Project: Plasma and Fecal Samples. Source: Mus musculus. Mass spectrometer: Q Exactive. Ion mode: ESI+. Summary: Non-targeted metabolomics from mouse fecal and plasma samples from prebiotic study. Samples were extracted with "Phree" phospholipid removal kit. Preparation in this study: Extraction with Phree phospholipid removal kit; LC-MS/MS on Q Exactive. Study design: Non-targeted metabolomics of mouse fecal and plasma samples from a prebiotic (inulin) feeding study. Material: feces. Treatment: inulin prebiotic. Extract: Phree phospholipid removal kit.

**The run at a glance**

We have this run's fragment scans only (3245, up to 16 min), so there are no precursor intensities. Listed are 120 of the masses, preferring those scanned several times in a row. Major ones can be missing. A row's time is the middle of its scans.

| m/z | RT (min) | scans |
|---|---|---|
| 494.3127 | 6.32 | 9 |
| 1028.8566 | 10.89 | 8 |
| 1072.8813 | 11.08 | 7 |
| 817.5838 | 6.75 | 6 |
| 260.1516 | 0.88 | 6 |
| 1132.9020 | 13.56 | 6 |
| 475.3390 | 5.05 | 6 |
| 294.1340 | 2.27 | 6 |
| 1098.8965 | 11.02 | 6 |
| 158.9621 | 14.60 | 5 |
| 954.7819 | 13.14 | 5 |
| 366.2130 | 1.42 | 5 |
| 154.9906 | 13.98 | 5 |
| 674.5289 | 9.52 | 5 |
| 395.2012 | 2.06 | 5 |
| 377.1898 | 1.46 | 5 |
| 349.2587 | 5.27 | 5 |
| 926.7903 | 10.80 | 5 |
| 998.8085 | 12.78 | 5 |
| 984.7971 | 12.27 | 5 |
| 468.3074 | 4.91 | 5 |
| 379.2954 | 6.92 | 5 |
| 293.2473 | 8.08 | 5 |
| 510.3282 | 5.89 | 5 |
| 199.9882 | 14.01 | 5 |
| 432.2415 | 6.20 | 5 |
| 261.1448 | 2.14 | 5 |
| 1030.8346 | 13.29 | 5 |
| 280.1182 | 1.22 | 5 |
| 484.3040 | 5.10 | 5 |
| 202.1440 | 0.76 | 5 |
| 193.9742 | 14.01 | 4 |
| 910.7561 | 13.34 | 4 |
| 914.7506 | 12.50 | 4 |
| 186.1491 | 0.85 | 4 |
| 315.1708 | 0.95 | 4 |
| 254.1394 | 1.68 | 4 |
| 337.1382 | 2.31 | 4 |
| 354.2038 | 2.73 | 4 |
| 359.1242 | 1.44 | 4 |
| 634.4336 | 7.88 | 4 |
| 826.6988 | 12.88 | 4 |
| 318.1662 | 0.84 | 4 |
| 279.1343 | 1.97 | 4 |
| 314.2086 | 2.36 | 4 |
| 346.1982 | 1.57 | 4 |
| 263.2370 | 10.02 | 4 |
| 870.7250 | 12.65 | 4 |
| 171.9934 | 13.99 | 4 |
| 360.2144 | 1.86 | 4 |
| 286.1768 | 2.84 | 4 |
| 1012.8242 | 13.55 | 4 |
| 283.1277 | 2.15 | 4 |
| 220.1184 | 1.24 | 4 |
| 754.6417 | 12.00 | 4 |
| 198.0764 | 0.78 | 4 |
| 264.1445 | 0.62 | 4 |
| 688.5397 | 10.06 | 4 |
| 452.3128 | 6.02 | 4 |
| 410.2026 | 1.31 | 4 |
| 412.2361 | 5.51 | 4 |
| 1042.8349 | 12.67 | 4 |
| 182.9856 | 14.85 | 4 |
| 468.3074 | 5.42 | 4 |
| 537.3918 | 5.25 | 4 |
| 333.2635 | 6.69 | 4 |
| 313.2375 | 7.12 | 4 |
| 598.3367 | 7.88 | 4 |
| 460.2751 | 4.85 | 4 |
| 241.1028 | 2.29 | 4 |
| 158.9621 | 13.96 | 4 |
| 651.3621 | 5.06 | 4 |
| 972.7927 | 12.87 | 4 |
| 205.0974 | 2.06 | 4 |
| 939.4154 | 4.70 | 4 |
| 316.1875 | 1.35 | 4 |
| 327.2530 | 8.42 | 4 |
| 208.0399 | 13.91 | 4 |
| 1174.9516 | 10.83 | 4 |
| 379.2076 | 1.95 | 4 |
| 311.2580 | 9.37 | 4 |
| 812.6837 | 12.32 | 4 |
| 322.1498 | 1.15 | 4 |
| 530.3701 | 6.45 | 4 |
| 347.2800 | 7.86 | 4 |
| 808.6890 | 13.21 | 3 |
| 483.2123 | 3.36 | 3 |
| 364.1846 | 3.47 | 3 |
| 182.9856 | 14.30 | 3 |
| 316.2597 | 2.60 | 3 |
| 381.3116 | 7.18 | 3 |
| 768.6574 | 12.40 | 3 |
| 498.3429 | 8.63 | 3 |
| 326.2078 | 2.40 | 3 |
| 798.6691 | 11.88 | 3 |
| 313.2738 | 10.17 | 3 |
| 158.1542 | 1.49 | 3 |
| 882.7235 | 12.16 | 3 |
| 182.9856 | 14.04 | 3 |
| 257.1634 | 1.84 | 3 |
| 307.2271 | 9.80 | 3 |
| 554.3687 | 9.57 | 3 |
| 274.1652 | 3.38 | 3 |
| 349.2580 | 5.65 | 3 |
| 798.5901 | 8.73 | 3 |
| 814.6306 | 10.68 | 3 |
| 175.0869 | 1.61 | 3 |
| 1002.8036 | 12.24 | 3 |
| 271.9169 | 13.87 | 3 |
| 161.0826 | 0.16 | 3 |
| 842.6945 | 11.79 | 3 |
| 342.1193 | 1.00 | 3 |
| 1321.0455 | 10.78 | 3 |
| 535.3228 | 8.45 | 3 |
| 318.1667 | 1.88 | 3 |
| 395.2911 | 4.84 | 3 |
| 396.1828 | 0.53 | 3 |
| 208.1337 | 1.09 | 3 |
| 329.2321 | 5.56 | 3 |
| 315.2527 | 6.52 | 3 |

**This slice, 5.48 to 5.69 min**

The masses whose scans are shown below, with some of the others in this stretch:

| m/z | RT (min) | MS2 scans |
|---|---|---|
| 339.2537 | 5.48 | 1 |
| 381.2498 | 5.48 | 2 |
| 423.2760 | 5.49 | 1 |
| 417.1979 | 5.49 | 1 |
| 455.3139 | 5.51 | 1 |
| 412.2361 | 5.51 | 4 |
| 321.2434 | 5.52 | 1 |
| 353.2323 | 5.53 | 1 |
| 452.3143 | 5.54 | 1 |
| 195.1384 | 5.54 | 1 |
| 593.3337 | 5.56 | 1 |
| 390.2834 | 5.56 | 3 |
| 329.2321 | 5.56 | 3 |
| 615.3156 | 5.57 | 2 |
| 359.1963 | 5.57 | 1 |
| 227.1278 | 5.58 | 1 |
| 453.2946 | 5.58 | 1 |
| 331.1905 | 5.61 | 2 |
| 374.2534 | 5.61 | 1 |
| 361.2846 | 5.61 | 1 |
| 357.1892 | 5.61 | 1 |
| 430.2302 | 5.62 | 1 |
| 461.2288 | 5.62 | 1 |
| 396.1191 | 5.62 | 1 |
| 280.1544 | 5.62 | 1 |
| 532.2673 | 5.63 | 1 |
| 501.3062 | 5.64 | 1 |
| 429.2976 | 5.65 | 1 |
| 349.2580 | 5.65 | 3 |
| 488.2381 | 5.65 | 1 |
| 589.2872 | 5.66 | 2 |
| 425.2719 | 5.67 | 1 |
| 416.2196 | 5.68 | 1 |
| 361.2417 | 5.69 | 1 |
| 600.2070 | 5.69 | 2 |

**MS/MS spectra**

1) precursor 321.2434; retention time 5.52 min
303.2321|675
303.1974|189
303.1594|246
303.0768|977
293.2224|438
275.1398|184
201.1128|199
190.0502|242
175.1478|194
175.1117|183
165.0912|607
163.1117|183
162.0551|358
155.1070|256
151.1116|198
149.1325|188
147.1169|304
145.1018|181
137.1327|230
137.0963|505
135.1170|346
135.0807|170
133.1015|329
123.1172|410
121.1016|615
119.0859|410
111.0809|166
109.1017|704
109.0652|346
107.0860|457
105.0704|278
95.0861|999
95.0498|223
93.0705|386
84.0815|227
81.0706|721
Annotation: Fragments with one fitting formula: 155.1070 C9H15O2+, 149.1325 C11H17+, 147.1169 C11H15+, 145.1018 C11H13+, 137.1327 C10H17+, 135.1170 C10H15+, 135.0807 C9H11O+, 133.1015 C10H13+, 123.1172 C9H15+, 121.1016 C9H13+, 119.0859 C9H11+, 111.0809 C7H11O+, 109.1017 C8H13+, 109.0652 C7H9O+, 107.0860 C8H11+, 105.0704 C8H9+, 95.0861 C7H11+, 95.0498 C6H7O+, 93.0705 C7H9+, 84.0815 C5H10N+, 81.0706 C6H9+. Often a marker: 84.0815 (lysine or pipecolate immonium); isomers are possible.

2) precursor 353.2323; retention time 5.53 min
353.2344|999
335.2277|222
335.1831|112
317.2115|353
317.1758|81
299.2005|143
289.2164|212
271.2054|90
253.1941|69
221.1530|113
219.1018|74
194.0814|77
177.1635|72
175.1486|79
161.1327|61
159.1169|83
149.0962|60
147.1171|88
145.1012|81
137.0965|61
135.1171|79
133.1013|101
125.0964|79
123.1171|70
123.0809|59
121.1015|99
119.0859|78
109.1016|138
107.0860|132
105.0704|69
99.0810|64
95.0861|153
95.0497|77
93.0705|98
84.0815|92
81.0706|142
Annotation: Neutral losses: 2 H2O to 317.2115, 3 H2O to 299.2005, CH2O2 + H2O to 289.2164. Fragments with one fitting formula: 161.1327 C12H17+, 159.1169 C12H15+, 147.1171 C11H15+, 145.1012 C11H13+, 137.0965 C9H13O+, 135.1171 C10H15+, 133.1013 C10H13+, 125.0964 C8H13O+, 123.1171 C9H15+, 123.0809 C8H11O+, 121.1015 C9H13+, 119.0859 C9H11+, 109.1016 C8H13+, 107.0860 C8H11+, 105.0704 C8H9+, 99.0810 C6H11O+, 95.0861 C7H11+, 95.0497 C6H7O+, 93.0705 C7H9+, 84.0815 C5H10N+, 81.0706 C6H9+. Often a marker: 84.0815 (lysine or pipecolate immonium); isomers are possible.

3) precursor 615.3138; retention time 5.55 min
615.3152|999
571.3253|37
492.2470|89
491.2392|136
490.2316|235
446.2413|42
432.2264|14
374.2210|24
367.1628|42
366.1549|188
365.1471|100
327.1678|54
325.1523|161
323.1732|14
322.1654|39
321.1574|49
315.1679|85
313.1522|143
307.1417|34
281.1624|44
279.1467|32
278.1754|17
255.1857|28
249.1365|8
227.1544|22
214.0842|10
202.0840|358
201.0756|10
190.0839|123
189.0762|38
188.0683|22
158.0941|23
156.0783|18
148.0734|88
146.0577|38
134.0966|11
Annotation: [M+Na]+ of C33H44N4O6; best candidate, uncertain: Urobilinogen, CCC1=C(C)C(Cc2[nH]c(Cc3[nH]c(CC4NC(=O)C(C)=C4CC)c(C)c3CCC(=O)O)c(CCC(=O)O)c2C)NC1=O. Confidence 0.63. Class: Tetrapyrroles and derivatives.
Peak assignments: 146.0577: C7H9NNaO+; 148.0734: C7H11NNaO+; 156.0783: C9H11NNa+; 158.0941: C9H13NNa+; 188.0683: C9H11NNaO2+; 189.0762: C8H13O5+; 190.0839: C9H13NNaO2+; 202.0840: C10H13NNaO2+; 227.1544: C15H19N2+; 255.1857: C17H23N2+; 278.1754: C16H24NO3+; 322.1654: C17H24NO5+; 374.2210: C22H29N3NaO+; 446.2413: C25H33N3NaO3+; 490.2316: C26H33N3NaO5+; 492.2470: C26H35N3NaO5+; 571.3253: C32H44N4NaO4+; 615.3152: precursor
Chance of each structure for C33H44N4O6 [M+Na]+: Urobilinogen, CCC1=C(C)C(Cc2[nH]c(Cc3[nH]c(CC4NC(=O)C(C)=C4CC)c(C)c3CCC(=O)O)c(CCC(=O)O)c2C)NC1=O: 0.63; CCC1=C(C)C(Cc2[nH]c(Cc3[nH]c(CC4NC(=O)C(CC)=C4C)c(C)c3CCC(=O)O)c(CCC(=O)O)c2C)NC1=O: 0.04; other: 0.33

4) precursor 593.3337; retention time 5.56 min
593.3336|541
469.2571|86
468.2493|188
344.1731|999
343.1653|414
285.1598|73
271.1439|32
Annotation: Comes out with scan 3, and the two masses fit one molecule, C33H44N4O6, as [M+Na]+ there and [M+H]+ here. The ion is then C33H45N4O6+.
Peak assignments: 285.1598: C17H21N2O2+; 343.1653: C19H23N2O4+; 344.1731: C19H24N2O4+•; 468.2493: C26H34N3O5+; 593.3336: precursor
Chance of each structure for C33H44N4O6 [M+H]+: CCC1=C(C)C(Cc2[nH]c(C=C3N=C(CC4NC(=O)C(C)C4CC)C(C)=C3CCC(=O)O)c(CCC(=O)O)c2C)NC1=O (in silico): 0.16; other: 0.84

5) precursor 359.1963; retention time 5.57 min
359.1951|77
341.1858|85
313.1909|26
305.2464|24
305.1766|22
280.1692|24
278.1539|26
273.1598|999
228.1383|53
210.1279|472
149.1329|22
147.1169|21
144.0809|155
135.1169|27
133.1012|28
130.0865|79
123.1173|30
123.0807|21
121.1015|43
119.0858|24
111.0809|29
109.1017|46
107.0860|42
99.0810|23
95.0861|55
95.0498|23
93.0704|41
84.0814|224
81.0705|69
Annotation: Ion formula probably C20H27N2O4+. A better scan would help confirm this. Confidence 0.90.
Peak assignments: 81.0705: C6H9+; 84.0814: C5H10N+; 93.0704: C7H9+; 95.0861: C7H11+; 107.0860: C8H11+; 109.1017: C8H13+; 121.1015: C9H13+; 130.0865: C6H12NO2+; 144.0809: C10H10N+; 210.1279: C15H16N+; 228.1383: C15H18NO+; 273.1598: C16H21N2O2+; 341.1858: C20H25N2O3+; 359.1951: precursor

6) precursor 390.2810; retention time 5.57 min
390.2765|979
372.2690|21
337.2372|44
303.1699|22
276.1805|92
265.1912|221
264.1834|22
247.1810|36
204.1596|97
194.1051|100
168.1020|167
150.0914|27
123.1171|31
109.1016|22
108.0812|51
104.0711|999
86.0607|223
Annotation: Fragments with one fitting formula: 108.0812 C7H10N+, 104.0711 C4H10NO2+, 86.0607 C4H8NO+.

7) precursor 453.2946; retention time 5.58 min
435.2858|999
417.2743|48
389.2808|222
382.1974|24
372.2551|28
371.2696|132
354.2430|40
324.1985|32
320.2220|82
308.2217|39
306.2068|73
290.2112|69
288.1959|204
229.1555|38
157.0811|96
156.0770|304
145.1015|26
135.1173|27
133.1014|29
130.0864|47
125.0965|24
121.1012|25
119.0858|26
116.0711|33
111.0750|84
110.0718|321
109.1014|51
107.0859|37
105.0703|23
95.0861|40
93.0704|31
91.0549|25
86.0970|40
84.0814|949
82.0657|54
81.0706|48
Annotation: Neutral losses: H2O to 435.2858. Fragments with one fitting formula: 156.0770 C6H10N3O2+, 109.1014 C8H13+, 84.0814 C5H10N+, 82.0657 C5H8N+. Often a marker: 84.0814 (lysine or pipecolate immonium); isomers are possible.

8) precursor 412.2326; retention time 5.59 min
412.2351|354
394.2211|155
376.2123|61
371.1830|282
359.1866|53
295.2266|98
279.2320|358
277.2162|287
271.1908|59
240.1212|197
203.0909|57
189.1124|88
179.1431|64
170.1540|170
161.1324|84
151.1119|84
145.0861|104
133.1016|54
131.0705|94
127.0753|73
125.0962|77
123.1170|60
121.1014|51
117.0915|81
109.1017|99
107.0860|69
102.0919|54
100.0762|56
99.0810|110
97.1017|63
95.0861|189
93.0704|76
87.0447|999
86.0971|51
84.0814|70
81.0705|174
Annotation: Tentative formulas, best first: C21H34NO7+ 0.86. Assuming C21H34NO7+: assigned product ions: 376.2123 C21H30NO5+, 359.1866 C21H27O5+, 295.2266 C18H31O3+, 279.2320 C18H31O2+, 277.2162 C18H29O2+, 271.1908 C15H27O4+, 203.0909 C9H15O5+, 189.1124 C9H17O4+, 179.1431 C12H19O+, 170.1540 C10H20NO+, 161.1324 C12H17+, 151.1119 C10H15O+, 145.0861 C7H13O3+, 133.1016 C10H13+, 131.0705 C6H11O3+, 127.0753 C7H11O2+, 125.0962 C8H13O+, 123.1170 C9H15+, 121.1014 C9H13+, 117.0915 C6H13O2+, 109.1017 C8H13+, 107.0860 C8H11+, 102.0919 C5H12NO+, 100.0762 C5H10NO+, 99.0810 C6H11O+, 97.1017 C7H13+, 95.0861 C7H11+, 93.0704 C7H9+, 87.0447 C4H7O2+, 86.0971 C5H12N+, 84.0814 C5H10N+, 81.0705 C6H9+.

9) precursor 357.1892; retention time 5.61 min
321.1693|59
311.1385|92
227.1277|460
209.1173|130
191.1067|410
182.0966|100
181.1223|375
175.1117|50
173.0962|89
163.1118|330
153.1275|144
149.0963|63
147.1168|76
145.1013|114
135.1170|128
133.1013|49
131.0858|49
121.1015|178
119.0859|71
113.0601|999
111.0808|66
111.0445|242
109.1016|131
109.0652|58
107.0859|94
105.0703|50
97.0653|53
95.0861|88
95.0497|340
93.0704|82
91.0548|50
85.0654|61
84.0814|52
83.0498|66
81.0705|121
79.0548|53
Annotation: Likely formula C18H28O7 ([M+H]+, ion C18H29O7+). Confidence 0.83.
Peak assignments: 79.0548: C6H7+; 81.0705: C6H9+; 83.0498: C5H7O+; 85.0654: C5H9O+; 91.0548: C7H7+; 93.0704: C7H9+; 95.0497: C6H7O+; 95.0861: C7H11+; 97.0653: C6H9O+; 105.0703: C8H9+; 107.0859: C8H11+; 109.0652: C7H9O+; 109.1016: C8H13+; 111.0445: C6H7O2+; 111.0808: C7H11O+; 113.0601: C6H9O2+; 119.0859: C9H11+; 121.1015: C9H13+; 131.0858: C10H11+; 133.1013: C10H13+; 135.1170: C10H15+; 145.1013: C11H13+; 147.1168: C11H15+; 149.0963: C10H13O+; 153.1275: C10H17O+; 163.1118: C11H15O+; 173.0962: C12H13O+; 175.1117: C12H15O+; 181.1223: C11H17O2+; 191.1067: C12H15O2+; 209.1173: C12H17O3+; 227.1277: C12H19O4+; 321.1693: C18H25O5+

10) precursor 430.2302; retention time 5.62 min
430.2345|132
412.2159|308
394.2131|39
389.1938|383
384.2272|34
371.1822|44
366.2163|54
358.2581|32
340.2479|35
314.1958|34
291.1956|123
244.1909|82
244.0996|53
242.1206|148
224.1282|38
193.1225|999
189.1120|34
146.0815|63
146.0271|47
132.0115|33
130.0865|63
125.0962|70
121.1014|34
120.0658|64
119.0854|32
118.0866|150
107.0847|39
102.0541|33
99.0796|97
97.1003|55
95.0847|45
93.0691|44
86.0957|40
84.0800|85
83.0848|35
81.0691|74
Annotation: Fragments with one fitting formula: 146.0815 C6H12NO3+, 130.0865 C6H12NO2+, 120.0658 C4H10NO3+, 118.0866 C5H12NO2+.

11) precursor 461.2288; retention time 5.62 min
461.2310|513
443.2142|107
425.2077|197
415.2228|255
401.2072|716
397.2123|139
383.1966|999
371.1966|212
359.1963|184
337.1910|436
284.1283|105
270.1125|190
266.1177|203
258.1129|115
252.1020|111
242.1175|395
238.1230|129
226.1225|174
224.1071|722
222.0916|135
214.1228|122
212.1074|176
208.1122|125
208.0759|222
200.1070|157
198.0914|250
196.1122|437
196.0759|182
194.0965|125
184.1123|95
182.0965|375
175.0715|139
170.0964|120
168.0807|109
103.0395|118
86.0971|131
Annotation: Likely formula C24H32N2O7 ([M+H]+, ion C24H33N2O7+). Confidence 0.78.
Peak assignments: 86.0971: C5H12N+; 103.0395: C4H7O3+; 168.0807: C12H10N+; 170.0964: C12H12N+; 175.0715: C6H11N2O4+; 182.0965: C13H12N+; 184.1123: C13H14N+; 194.0965: C14H12N+; 196.0759: C13H10NO+; 196.1122: C14H14N+; 198.0914: C13H12NO+; 200.1070: C13H14NO+; 208.0759: C14H10NO+; 208.1122: C15H14N+; 212.1074: C14H14NO+; 214.1228: C14H16NO+; 222.0916: C15H12NO+; 224.1071: C15H14NO+; 226.1225: C15H16NO+; 238.1230: C16H16NO+; 242.1175: C15H16NO2+; 252.1020: C16H14NO2+; 258.1129: C15H16NO3+; 266.1177: C17H16NO2+; 270.1125: C16H16NO3+; 284.1283: C17H18NO3+; 337.1910: C21H25N2O2+; 359.1963: C20H27N2O4+; 371.1966: C21H27N2O4+; 383.1966: C22H27N2O4+; 397.2123: C23H29N2O4+; 401.2072: C22H29N2O5+; 415.2228: C23H31N2O5+; 425.2077: C24H29N2O5+; 461.2310: precursor

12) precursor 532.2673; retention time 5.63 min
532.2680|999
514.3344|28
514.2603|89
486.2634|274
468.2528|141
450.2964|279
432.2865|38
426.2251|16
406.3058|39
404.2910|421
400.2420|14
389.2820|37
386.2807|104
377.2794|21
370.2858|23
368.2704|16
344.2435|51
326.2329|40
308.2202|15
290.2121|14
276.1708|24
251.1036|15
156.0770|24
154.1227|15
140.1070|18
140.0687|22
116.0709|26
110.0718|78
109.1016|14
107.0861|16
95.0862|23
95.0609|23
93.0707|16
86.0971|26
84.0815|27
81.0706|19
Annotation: Neutral losses: CH2O2 to 486.2634, CH2O2 + H2O to 468.2528. Fragments with one fitting formula: 156.0770 C6H10N3O2+, 116.0709 C5H10NO2+, 95.0862 C7H11+, 95.0609 C5H7N2+, 86.0971 C5H12N+, 84.0815 C5H10N+. Tentative formulas, best first: C24H42N3O8S+ 0.14.

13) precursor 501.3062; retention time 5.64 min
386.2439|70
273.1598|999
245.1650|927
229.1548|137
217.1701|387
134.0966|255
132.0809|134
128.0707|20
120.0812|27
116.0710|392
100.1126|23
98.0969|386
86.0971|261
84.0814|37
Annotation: Fragments with one fitting formula: 134.0966 C9H12N+, 132.0809 C9H10N+, 116.0710 C5H10NO2+, 98.0969 C6H12N+, 86.0971 C5H12N+. Often a marker: 86.0971 (leucine or isoleucine immonium); isomers are possible.

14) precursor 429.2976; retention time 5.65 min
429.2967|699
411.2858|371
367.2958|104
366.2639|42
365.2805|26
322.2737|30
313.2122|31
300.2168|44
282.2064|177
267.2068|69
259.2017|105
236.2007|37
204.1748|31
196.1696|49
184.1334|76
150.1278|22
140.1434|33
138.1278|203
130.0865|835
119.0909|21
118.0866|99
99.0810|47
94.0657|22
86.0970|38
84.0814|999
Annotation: Tentative formulas, best first: C22H41N2O6+ 0.78. The first would be C22H40N2O6 as [M+H]+. Assuming C22H41N2O6+: assigned ions: 411.2858 C22H39N2O5+, 367.2958 C21H39N2O3+, 366.2639 C21H36NO4+, 300.2168 C16H30NO4+, 282.2064 C16H28NO3+, 267.2068 C15H27N2O2+, 259.2017 C13H27N2O3+, 196.1696 C12H22NO+, 184.1334 C10H18NO2+, 138.1278 C9H16N+, 130.0865 C6H12NO2+, 118.0866 C5H12NO2+, 99.0810 C6H11O+, 84.0814 C5H10N+.

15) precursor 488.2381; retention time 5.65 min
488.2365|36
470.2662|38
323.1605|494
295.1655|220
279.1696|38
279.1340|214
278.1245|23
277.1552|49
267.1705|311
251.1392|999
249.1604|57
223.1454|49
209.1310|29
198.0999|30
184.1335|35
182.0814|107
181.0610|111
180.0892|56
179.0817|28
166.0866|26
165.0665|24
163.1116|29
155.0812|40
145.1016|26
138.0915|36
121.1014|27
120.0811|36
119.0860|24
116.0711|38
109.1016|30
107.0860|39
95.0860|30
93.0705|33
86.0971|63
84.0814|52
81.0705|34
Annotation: Ion formula probably C25H34N3O7+. Confidence 0.74.
Peak assignments: 84.0814: C5H10N+; 86.0971: C5H12N+; 181.0610: C8H9N2O3+; 182.0814: C9H12NO3+; 223.1454: C12H19N2O2+; 249.1604: C14H21N2O2+; 251.1392: C13H19N2O3+; 267.1705: C14H23N2O3+; 277.1552: C15H21N2O3+; 279.1340: C14H19N2O4+; 295.1655: C15H23N2O4+; 323.1605: C16H23N2O5+; 488.2365: precursor

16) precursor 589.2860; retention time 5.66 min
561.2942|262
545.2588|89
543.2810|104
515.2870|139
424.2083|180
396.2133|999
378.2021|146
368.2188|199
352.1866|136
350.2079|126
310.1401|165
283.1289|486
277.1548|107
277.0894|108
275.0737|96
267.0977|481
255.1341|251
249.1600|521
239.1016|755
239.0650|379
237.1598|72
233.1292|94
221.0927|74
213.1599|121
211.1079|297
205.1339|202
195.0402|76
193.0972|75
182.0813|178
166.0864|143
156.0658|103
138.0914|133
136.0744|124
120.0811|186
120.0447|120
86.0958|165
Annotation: Ion formula probably C29H41N4O9+. Confidence 0.50.
Peak assignments: 86.0958: C5H12N+; 120.0447: C7H6NO+; 120.0811: C8H10N+; 136.0744: C6H8N4+•; 138.0914: C8H12NO+; 156.0658: C7H10NO3+; 166.0864: C9H12NO2+; 182.0813: C9H12NO3+; 193.0972: C10H13N2O2+; 195.0402: C8H7N2O4+; 205.1339: C12H17N2O+; 211.1079: C10H15N2O3+; 213.1599: C11H21N2O2+; 221.0927: C11H13N2O3+; 233.1292: C13H17N2O2+; 237.1598: C13H21N2O2+; 249.1600: C14H21N2O2+; 255.1341: C12H19N2O4+; 267.0977: C12H15N2O5+; 277.0894: C21H11N+•; 277.1548: C15H21N2O3+; 283.1289: C13H19N2O5+; 310.1401: C14H20N3O5+; 350.2079: C18H28N3O4+; 352.1866: C17H26N3O5+; 368.2188: C18H30N3O5+; 378.2021: C19H28N3O5+; 396.2133: C19H30N3O6+; 424.2083: C20H30N3O7+; 515.2870: C27H39N4O6+; 543.2810: C28H39N4O7+; 561.2942: C28H41N4O8+

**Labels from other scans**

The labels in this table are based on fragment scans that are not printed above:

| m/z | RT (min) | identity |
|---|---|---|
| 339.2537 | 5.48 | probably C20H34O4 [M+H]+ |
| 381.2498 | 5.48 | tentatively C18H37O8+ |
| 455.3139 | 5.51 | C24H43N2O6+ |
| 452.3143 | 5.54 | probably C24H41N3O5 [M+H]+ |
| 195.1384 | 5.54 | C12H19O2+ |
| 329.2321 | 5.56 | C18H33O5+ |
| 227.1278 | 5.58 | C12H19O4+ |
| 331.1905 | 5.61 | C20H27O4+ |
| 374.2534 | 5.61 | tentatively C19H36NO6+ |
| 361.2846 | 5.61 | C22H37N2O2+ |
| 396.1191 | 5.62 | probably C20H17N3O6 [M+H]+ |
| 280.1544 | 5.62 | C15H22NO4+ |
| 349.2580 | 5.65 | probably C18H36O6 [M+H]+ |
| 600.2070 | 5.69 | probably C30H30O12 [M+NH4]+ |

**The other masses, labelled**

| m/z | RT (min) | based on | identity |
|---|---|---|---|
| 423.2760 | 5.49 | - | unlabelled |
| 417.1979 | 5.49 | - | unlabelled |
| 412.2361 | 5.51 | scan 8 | unlabelled |
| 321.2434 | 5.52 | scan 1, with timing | probably [M+H-H2O]+ of the molecule that gives 339.2537 (C20H34O4) |
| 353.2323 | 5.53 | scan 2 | unlabelled |
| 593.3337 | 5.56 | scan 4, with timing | probably [M+H]+ of the molecule that gives 615.3156 (tentatively Urobilinogen) |
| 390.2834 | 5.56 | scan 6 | unlabelled |
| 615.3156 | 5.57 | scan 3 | tentatively Urobilinogen, C33H44N4O6 [M+Na]+ |
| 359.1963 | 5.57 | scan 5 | tentatively C20H27N2O4+ |
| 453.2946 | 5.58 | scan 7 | unlabelled |
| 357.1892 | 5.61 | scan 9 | probably C18H28O7 [M+H]+ |
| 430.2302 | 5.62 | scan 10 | unlabelled |
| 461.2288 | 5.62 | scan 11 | probably C24H32N2O7 [M+H]+ |
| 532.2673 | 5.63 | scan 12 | unlabelled |
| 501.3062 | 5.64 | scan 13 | unlabelled |
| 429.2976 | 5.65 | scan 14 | unlabelled |
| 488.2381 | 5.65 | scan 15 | tentatively C25H34N3O7+ |
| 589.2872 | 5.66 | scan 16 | tentatively C29H41N4O9+ |
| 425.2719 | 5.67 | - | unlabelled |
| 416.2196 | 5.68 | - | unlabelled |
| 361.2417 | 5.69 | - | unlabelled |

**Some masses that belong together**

- At 5.48 min, 2 masses probably come from one molecule, C20H34O4: 339.2537 [M+H]+ and 321.2434 [M+H-H2O]+.
- At 5.57 min, 2 masses probably come from one molecule, tentatively Urobilinogen (C33H44N4O6): 615.3156 [M+Na]+ and 593.3337 [M+H]+.